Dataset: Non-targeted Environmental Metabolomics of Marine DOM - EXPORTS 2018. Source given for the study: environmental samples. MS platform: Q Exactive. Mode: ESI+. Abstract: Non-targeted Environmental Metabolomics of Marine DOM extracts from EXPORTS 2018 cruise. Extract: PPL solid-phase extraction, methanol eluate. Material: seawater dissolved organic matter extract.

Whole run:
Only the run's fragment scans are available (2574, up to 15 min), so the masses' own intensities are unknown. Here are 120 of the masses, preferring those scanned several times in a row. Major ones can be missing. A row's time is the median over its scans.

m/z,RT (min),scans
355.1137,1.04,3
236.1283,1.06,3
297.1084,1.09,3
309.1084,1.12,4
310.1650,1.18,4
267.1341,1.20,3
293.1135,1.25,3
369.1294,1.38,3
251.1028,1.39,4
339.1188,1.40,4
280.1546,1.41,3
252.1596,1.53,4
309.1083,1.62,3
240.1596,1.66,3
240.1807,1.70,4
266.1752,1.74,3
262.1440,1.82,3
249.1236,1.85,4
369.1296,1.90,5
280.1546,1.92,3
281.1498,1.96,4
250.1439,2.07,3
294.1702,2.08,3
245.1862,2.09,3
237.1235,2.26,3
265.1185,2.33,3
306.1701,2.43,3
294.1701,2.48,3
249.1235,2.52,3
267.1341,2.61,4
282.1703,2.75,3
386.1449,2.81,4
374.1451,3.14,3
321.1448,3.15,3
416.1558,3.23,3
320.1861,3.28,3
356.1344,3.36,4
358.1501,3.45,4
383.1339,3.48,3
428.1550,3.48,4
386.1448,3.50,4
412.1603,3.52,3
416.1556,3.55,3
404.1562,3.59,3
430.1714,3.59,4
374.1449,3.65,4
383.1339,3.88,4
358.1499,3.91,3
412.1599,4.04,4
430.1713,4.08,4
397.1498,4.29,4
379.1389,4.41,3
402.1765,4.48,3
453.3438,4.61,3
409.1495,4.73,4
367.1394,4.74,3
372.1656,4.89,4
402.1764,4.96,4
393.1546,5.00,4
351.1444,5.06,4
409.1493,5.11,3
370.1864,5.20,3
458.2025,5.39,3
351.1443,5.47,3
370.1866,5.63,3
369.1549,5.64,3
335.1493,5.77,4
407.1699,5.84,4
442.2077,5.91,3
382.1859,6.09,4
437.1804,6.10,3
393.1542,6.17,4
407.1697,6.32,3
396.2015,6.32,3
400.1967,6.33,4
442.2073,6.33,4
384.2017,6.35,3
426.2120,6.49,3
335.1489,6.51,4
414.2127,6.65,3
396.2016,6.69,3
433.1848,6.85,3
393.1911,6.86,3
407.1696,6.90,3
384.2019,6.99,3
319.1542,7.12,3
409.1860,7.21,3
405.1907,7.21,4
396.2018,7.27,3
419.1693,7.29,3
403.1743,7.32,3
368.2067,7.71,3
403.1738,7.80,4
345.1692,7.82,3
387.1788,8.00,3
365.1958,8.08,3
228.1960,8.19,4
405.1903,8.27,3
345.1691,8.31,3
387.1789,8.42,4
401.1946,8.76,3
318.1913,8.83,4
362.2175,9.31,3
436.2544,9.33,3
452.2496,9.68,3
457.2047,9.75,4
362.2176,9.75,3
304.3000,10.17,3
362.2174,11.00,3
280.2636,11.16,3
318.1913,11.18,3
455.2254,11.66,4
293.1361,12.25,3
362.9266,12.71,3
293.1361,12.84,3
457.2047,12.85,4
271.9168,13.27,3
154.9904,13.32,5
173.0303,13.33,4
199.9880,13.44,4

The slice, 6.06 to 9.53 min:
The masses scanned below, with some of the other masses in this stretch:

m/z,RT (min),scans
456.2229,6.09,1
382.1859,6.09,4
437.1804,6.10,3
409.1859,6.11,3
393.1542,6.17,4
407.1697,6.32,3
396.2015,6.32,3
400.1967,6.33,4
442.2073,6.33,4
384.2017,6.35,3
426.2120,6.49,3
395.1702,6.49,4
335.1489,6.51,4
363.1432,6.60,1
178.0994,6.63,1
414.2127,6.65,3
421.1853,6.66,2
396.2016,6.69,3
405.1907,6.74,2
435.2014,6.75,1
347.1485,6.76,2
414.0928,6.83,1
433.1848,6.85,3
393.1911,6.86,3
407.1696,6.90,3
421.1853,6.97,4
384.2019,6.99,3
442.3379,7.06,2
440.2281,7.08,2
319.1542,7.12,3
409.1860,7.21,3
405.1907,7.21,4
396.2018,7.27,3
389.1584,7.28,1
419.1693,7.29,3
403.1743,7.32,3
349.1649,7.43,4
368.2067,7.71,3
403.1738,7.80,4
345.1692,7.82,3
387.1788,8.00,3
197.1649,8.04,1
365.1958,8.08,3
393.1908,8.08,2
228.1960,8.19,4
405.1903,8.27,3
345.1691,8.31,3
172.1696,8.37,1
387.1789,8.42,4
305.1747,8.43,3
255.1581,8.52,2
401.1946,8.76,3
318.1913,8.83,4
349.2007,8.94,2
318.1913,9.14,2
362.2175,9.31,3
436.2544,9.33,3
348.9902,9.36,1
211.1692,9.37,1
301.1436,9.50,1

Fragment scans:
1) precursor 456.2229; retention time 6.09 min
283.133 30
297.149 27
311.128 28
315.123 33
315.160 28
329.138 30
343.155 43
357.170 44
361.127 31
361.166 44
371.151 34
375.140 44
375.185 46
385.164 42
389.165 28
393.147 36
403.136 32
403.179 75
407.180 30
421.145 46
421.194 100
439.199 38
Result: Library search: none. Formula: undetermined.

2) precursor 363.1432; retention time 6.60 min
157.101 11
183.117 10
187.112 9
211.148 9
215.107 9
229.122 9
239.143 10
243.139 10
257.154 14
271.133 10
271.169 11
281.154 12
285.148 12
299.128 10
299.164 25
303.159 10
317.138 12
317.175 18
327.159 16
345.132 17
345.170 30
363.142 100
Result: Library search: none. Formula: undetermined. Losses from the precursor: H2O to 345.132, CH2O2 to 317.138, CH2O2 + H2O to 299.128, C6H8O6 to 187.112. Small ions: 157.101 C12H13+.

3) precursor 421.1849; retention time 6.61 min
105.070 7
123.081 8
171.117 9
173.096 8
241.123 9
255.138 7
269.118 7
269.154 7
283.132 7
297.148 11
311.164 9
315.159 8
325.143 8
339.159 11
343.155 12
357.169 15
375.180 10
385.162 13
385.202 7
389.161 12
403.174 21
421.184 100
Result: Likely formula C22H28O8 ([M+H]+, ion C22H29O8+).
Possible structures for C22H28O8 [M+H]+ (probability):
- CC1CC12C(=O)C1=C(C(=O)C2O)C2(C)CCCC(C)(CC(=O)O)C2C(O)C1OC=O 0.10
- something else 0.90
Fragment ions:
- 105.070 = C8H9+
- 171.117 = C13H15+
- 173.096 = C12H13O+
- 241.123 = C16H17O2+
- 255.138 = C17H19O2+
- 269.118 = C17H17O3+
- 269.154 = C18H21O2+
- 283.132 = C18H19O3+
- 297.148 = C19H21O3+
- 311.164 = C20H23O3+
- 315.159 = C19H23O4+
- 325.143 = C20H21O4+
- 339.159 = C21H23O4+
- 343.155 = C20H23O5+ (loss of C2H6O3)
- 357.169 = C21H25O5+ (loss of CH2O2 + H2O)
- 375.180 = C21H27O6+ (loss of CH2O2)
- 389.161 = C21H25O7+ (loss of CH4O)
- 403.174 = C22H27O7+ (loss of H2O)
- 421.184 = precursor

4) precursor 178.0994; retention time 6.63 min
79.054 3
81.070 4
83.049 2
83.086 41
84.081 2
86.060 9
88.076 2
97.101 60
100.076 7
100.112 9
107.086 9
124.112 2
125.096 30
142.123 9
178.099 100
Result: Tentatively 8-chlorooctanamide, NC(=O)CCCCCCCCl (C8H16ClNO, [M+H]+). Class: Fatty Acyls.
Possible structures for C8H16ClNO [M+H]+ (probability):
- 8-chlorooctanamide, NC(=O)CCCCCCCCl 0.64
- something else 0.36
Fragment ions:
- 79.054 = C6H7+
- 81.070 = C6H9+
- 83.086 = C6H11+ (loss of C2H6ClNO)
- 86.060 = C4H8NO+ (loss of C4H9Cl)
- 97.101 = C7H13+ (loss of CH4ClNO)
- 100.076 = C5H10NO+ (loss of C3H7Cl)
- 100.112 = C6H14N+ (loss of C2H3ClO)
- 142.123 = C8H16NO+ (loss of HCl)
- 178.099 = precursor

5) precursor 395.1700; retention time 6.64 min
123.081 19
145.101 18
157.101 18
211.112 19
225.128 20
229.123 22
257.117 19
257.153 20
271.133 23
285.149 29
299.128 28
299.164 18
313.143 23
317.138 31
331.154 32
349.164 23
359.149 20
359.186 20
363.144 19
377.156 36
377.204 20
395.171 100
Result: Likely formula C20H26O8 ([M+H]+, ion C20H27O8+).
Fragment ions:
- 145.101 = C11H13+
- 157.101 = C12H13+
- 211.112 = C15H15O+
- 225.128 = C16H17O+
- 229.123 = C15H17O2+
- 257.117 = C16H17O3+
- 257.153 = C17H21O2+
- 271.133 = C17H19O3+
- 285.149 = C18H21O3+
- 299.128 = C18H19O4+
- 299.164 = C19H23O3+ (loss of CH4O5)
- 313.143 = C19H21O4+
- 317.138 = C18H21O5+ (loss of C2H6O3)
- 331.154 = C19H23O5+ (loss of CH2O2 + H2O)
- 349.164 = C19H25O6+ (loss of CH2O2)
- 359.149 = C20H23O6+ (loss of 2 H2O)
- 363.144 = C19H23O7+ (loss of CH4O)
- 395.171 = precursor

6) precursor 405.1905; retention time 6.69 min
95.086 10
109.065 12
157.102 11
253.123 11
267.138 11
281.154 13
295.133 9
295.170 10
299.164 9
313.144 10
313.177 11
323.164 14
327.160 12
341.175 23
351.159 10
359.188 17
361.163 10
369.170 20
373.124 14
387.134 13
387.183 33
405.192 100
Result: Likely formula C22H28O7 ([M+H]+, ion C22H29O7+).
Fragment ions:
- 95.086 = C7H11+
- 109.065 = C7H9O+
- 157.102 = C12H13+
- 253.123 = C17H17O2+
- 267.138 = C18H19O2+
- 281.154 = C19H21O2+
- 295.133 = C19H19O3+
- 295.170 = C20H23O2+
- 299.164 = C19H23O3+
- 313.144 = C19H21O4+ (loss of C3H8O3)
- 323.164 = C21H23O3+
- 327.160 = C20H23O4+ (loss of C2H6O3)
- 341.175 = C21H25O4+ (loss of CH2O2 + H2O)
- 351.159 = C22H23O4+ (loss of 3 H2O)
- 369.170 = C22H25O5+ (loss of 2 H2O)
- 405.192 = precursor

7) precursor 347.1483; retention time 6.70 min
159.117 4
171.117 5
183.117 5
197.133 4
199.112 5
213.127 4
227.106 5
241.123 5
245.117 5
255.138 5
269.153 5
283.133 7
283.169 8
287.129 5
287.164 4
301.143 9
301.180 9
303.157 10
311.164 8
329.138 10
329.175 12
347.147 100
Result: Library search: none. Formula: undetermined. Losses from the precursor: H2O to 329.138, CH2O2 to 301.143, CH2O2 + H2O to 283.133, C6H8O6 to 171.117. Small ions: 171.117 C13H15+, 159.117 C12H15+.

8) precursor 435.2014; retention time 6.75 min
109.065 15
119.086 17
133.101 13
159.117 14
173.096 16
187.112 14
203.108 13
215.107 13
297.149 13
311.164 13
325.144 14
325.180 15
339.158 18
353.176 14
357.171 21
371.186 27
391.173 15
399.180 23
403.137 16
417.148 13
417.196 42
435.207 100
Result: Likely formula C23H30O8 ([M+H]+, ion C23H31O8+).
Fragment ions:
- 109.065 = C7H9O+
- 119.086 = C9H11+
- 133.101 = C10H13+
- 159.117 = C12H15+
- 173.096 = C12H13O+
- 187.112 = C13H15O+
- 203.108 = C13H15O2+
- 215.107 = C14H15O2+
- 297.149 = C19H21O3+
- 311.164 = C20H23O3+
- 325.144 = C20H21O4+
- 325.180 = C21H25O3+
- 339.158 = C21H23O4+
- 353.176 = C22H25O4+
- 357.171 = C21H25O5+ (loss of C2H6O3)
- 371.186 = C22H27O5+ (loss of CH2O2 + H2O)
- 399.180 = C23H27O6+ (loss of 2 H2O)
- 435.207 = precursor

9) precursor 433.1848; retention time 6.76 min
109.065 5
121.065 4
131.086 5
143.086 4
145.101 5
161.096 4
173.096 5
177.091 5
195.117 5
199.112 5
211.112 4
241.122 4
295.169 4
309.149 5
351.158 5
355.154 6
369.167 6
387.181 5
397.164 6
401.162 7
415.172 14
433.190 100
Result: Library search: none. Formula: undetermined. Losses from the precursor: 2 H2O to 397.164, CH2O2 + H2O to 369.167. Small ions: 145.101 C11H13+, 143.086 C11H11+, 131.086 C10H11+, 121.065 C8H9O+, 109.065 C7H9O+.

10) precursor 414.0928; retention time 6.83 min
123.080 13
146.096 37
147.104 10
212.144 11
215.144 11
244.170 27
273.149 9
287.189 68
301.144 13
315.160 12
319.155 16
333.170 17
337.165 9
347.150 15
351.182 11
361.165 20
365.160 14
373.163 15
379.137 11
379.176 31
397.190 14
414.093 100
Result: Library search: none. Formula: undetermined. Small ions: 146.096 C10H12N+.

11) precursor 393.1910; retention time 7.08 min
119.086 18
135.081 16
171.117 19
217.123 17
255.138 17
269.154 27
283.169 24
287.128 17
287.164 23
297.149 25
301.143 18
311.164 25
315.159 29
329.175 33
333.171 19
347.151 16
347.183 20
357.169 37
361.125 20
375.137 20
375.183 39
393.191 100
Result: Likely formula C21H28O7 ([M+H]+, ion C21H29O7+).
Fragment ions:
- 119.086 = C9H11+
- 135.081 = C9H11O+
- 171.117 = C13H15+
- 217.123 = C14H17O2+
- 255.138 = C17H19O2+
- 269.154 = C18H21O2+
- 283.169 = C19H23O2+
- 287.128 = C17H19O4+
- 287.164 = C18H23O3+
- 297.149 = C19H21O3+
- 301.143 = C18H21O4+ (loss of C3H8O3)
- 311.164 = C20H23O3+
- 315.159 = C19H23O4+ (loss of C2H6O3)
- 329.175 = C20H25O4+ (loss of CH2O2 + H2O)
- 333.171 = C19H25O5+ (loss of C2H4O2)
- 347.151 = C19H23O6+ (loss of C2H6O)
- 357.169 = C21H25O5+ (loss of 2 H2O)
- 393.191 = precursor

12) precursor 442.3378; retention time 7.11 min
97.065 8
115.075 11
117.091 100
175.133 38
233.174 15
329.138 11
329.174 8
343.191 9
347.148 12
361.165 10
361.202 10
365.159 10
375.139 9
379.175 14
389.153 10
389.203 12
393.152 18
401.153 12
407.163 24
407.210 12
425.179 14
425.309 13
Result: [M+NH4]+ of C21H44O8; probably PPG (7), CC(O)COC(C)COC(C)COC(C)COC(C)COC(C)COC(C)CO or a near isomer. Class: Organooxygen compounds.
Possible structures for C21H44O8 [M+NH4]+ (probability):
- PPG (7), CC(O)COC(C)COC(C)COC(C)COC(C)COC(C)COC(C)CO 0.15
- something else 0.85
Fragment ions:
- 97.065 = C6H9O+
- 115.075 = C6H11O2+
- 117.091 = C6H13O2+
- 175.133 = C9H19O3+
- 233.174 = C12H25O4+

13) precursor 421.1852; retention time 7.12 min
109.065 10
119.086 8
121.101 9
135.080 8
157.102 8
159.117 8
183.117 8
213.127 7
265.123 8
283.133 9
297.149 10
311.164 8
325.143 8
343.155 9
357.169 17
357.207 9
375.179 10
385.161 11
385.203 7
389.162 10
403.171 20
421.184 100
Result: Likely formula C22H28O8 ([M+H]+, ion C22H29O8+).
Fragment ions:
- 109.065 = C7H9O+
- 119.086 = C9H11+
- 121.101 = C9H13+
- 135.080 = C9H11O+
- 157.102 = C12H13+
- 159.117 = C12H15+
- 183.117 = C14H15+
- 213.127 = C15H17O+
- 283.133 = C18H19O3+
- 297.149 = C19H21O3+
- 311.164 = C20H23O3+
- 325.143 = C20H21O4+
- 343.155 = C20H23O5+ (loss of C2H6O3)
- 357.169 = C21H25O5+ (loss of CH2O2 + H2O)
- 375.179 = C21H27O6+ (loss of CH2O2)
- 389.162 = C21H25O7+ (loss of CH4O)
- 421.184 = precursor

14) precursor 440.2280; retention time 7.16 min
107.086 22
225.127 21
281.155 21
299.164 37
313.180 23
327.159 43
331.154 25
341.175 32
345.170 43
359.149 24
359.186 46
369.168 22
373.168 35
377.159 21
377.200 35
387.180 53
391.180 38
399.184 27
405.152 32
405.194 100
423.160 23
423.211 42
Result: Likely formula C22H30O8 ([M+NH4]+, ion C22H34NO8+).
Fragment ions:
- 107.086 = C8H11+
- 225.127 = C16H17O+
- 281.155 = C19H21O2+
- 299.164 = C19H23O3+
- 313.180 = C20H25O3+
- 327.159 = C20H23O4+
- 331.154 = C19H23O5+
- 341.175 = C21H25O4+
- 345.170 = C20H25O5+
- 359.149 = C20H23O6+
- 359.186 = C21H27O5+
- 369.168 = C22H25O5+
- 377.159 = C20H25O7+
- 387.180 = C22H27O6+ (loss of 2 H2O + NH3)

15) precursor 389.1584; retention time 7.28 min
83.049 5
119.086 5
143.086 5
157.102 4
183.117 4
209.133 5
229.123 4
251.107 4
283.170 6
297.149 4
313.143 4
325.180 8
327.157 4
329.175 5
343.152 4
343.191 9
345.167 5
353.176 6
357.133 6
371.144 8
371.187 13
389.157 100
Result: Tentative composition C19H26NaO7+.
Fragment ions:
- 83.049 = C5H7O+
- 119.086 = C9H11+
- 143.086 = C11H11+
- 157.102 = C12H13+
- 183.117 = C14H15+
- 209.133 = C16H17+
- 229.123 = C15H17O2+
- 251.107 = C17H15O2+
- 297.149 = C19H21O3+
- 327.157 = C18H24NaO4+ (loss of CH2O3)
- 343.152 = C18H24NaO5+ (loss of CH2O2)
- 345.167 = C18H26NaO5+ (loss of CO2)
- 357.133 = C18H22NaO6+ (loss of CH4O)
- 389.157 = precursor

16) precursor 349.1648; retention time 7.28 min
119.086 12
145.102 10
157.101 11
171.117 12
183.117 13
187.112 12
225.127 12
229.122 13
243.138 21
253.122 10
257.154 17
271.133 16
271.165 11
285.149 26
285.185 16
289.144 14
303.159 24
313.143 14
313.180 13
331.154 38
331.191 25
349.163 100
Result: Likely formula C19H24O6 ([M+H]+, ion C19H25O6+).
Fragment ions:
- 119.086 = C9H11+
- 145.102 = C11H13+
- 157.101 = C12H13+
- 171.117 = C13H15+
- 183.117 = C14H15+
- 187.112 = C13H15O+
- 225.127 = C16H17O+
- 229.122 = C15H17O2+
- 243.138 = C16H19O2+
- 253.122 = C17H17O2+
- 257.154 = C17H21O2+ (loss of C2H4O4)
- 271.133 = C17H19O3+ (loss of C2H6O3)
- 285.149 = C18H21O3+ (loss of CH2O2 + H2O)
- 289.144 = C17H21O4+ (loss of C2H4O2)
- 303.159 = C18H23O4+ (loss of CH2O2)
- 313.143 = C19H21O4+ (loss of 2 H2O)
- 331.154 = C19H23O5+ (loss of H2O)
- 349.163 = precursor

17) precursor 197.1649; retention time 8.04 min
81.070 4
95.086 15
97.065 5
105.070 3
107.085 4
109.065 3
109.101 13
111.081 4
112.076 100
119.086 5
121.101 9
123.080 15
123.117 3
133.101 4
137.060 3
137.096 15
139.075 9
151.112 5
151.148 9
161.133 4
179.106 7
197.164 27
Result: Likely formula C11H20N2O ([M+H]+, ion C11H21N2O+).
Possible structures for C11H20N2O [M+H]+ (probability):
- di(piperidin-1-yl)methanone, O=C(N1CCCCC1)N1CCCCC1 0.38
- something else 0.62
Fragment ions:
- 81.070 = C6H9+
- 95.086 = C7H11+
- 97.065 = C6H9O+
- 109.101 = C8H13+ (loss of C3H8N2O)
- 111.081 = C7H11O+ (loss of C4H10N2)
- 112.076 = C6H10NO+ (loss of C5H11N)
- 119.086 = C9H11+
- 121.101 = C9H13+ (loss of C2H8N2O)
- 133.101 = C10H13+
- 137.096 = C9H13O+ (loss of C2H8N2)
- 151.112 = C10H15O+ (loss of CH6N2)
- 197.164 = precursor

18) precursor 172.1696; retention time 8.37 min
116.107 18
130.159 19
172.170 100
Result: Likely formula C10H21NO ([M+H]+, ion C10H22NO+). Class: Carboxylic acids and derivatives.
Possible structures for C10H21NO [M+H]+ (probability):
- N,N-Dibutylacetamide, CCCCN(CCCC)C(C)=O 0.39
- something else 0.61
Fragment ions:
- 116.107 = C6H14NO+ (loss of C4H8)
- 130.159 = C8H20N+ (loss of C2H2O)
- 172.170 = precursor

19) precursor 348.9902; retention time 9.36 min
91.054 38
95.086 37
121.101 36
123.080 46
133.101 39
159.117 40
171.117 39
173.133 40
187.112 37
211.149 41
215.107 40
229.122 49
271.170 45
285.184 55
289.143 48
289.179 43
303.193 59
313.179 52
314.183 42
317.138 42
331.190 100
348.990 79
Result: Tentative composition C9H18Cl3NaO4P+. This ion alone may not settle the call. Much of the strong signal is not assigned to this ion.

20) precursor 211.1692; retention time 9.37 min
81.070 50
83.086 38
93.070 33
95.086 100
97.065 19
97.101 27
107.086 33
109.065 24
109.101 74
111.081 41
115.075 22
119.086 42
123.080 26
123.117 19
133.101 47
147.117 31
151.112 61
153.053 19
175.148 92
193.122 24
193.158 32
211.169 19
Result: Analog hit: 5-Dodecanolide | CCCCCCCC1CCCC(=O)O1 | [M+H]+ | delta +12.0000 | +C. That gives C13H22O2 ([M+H]+). The scaffold is a hypothesis.
Fragment ions:
- 81.070 = C6H9+
- 83.086 = C6H11+
- 93.070 = C7H9+
- 95.086 = C7H11+
- 97.065 = C6H9O+
- 97.101 = C7H13+
- 107.086 = C8H11+
- 109.065 = C7H9O+
- 109.101 = C8H13+
- 111.081 = C7H11O+
- 115.075 = C6H11O2+ (loss of C7H12)
- 123.117 = C9H15+ (loss of C4H8O2)
- 133.101 = C10H13+
- 147.117 = C11H15+
- 151.112 = C10H15O+ (loss of C3H8O)
- 175.148 = C13H19+ (loss of 2 H2O)
- 193.158 = C13H21O+ (loss of H2O)
- 211.169 = precursor

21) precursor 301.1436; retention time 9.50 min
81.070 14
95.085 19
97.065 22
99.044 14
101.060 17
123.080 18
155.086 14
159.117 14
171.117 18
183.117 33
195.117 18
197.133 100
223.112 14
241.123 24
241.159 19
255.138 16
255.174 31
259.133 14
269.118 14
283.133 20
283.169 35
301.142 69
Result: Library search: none. Formula: undetermined. Losses from the precursor: H2O to 283.133, CH2O2 to 255.138, C2H4O2 to 241.123, C6H10O4 to 155.086. Small ions: 171.117 C13H15+, 159.117 C12H15+, 155.086 C12H11+, 101.060 C5H9O2+, 99.044 C5H7O2+, 97.065 C6H9O+, 95.085 C7H11+, 81.070 C6H9+.

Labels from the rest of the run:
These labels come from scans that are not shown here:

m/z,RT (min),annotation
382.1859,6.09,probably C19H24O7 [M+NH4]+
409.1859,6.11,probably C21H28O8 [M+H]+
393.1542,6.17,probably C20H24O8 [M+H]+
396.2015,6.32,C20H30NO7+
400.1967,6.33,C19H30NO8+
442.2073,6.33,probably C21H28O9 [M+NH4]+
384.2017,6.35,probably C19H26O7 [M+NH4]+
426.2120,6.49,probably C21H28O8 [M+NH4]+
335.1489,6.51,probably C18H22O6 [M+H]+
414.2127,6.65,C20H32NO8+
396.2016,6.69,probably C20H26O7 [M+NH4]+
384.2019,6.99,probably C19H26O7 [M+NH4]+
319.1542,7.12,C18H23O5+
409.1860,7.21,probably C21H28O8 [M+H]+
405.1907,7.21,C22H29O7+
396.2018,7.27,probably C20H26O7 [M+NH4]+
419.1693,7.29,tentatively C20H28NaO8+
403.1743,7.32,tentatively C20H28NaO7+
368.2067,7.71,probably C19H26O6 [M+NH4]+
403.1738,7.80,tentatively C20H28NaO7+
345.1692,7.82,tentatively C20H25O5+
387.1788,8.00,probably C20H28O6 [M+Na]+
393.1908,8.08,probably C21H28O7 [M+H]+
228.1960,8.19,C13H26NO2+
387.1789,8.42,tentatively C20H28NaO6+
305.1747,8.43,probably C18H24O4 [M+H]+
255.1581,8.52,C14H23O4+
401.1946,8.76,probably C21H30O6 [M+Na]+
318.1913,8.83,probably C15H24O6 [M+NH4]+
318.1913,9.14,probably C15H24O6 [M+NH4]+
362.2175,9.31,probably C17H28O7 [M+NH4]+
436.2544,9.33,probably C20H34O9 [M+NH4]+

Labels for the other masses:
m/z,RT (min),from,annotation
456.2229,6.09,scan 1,not assigned
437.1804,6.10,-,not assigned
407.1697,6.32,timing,probably [M+H-H2O]+ of the molecule that gives 442.2073 (C21H28O9)
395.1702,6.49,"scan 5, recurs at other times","probably C20H26O8 [M+H]+ (perhaps background, or a peak's tail)"
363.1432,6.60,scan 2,not assigned
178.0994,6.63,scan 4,"tentatively 8-chlorooctanamide, C8H16ClNO [M+H]+"
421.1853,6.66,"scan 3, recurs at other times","probably C22H28O8 [M+H]+ (perhaps background, or a peak's tail)"
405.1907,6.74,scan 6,probably C22H28O7 [M+H]+
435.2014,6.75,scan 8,probably C23H30O8 [M+H]+
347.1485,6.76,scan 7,not assigned
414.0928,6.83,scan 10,not assigned
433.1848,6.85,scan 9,not assigned
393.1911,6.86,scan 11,probably C21H28O7 [M+H]+
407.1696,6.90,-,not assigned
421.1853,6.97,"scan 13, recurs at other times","probably C22H28O8 [M+H]+ (perhaps background, or a peak's tail)"
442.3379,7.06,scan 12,"likely PPG (7) or an isomer, C21H44O8 [M+NH4]+, usually a lab contaminant"
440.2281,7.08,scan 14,probably C22H30O8 [M+NH4]+
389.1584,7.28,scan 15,tentatively C19H26NaO7+
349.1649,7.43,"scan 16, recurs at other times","probably C19H24O6 [M+H]+ (perhaps background, or a peak's tail)"
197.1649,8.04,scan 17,probably C11H20N2O [M+H]+
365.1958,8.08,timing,probably [M+H]+ of the molecule that gives 387.1788 (C20H28O6)
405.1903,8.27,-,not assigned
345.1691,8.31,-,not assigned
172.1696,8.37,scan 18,probably C10H21NO [M+H]+
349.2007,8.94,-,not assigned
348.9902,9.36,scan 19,tentatively C9H18Cl3NaO4P+ (the spectrum may be mixed)
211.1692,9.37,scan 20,probably C13H22O2 [M+H]+
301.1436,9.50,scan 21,not assigned

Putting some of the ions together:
- At 6.33 min, 2 masses probably come from one molecule, C21H28O9: 442.2073 [M+NH4]+ and 407.1697 [M+H-H2O]+.
- At 8.00 min, 2 masses probably come from one molecule, C20H28O6: 387.1788 [M+Na]+ and 365.1958 [M+H]+.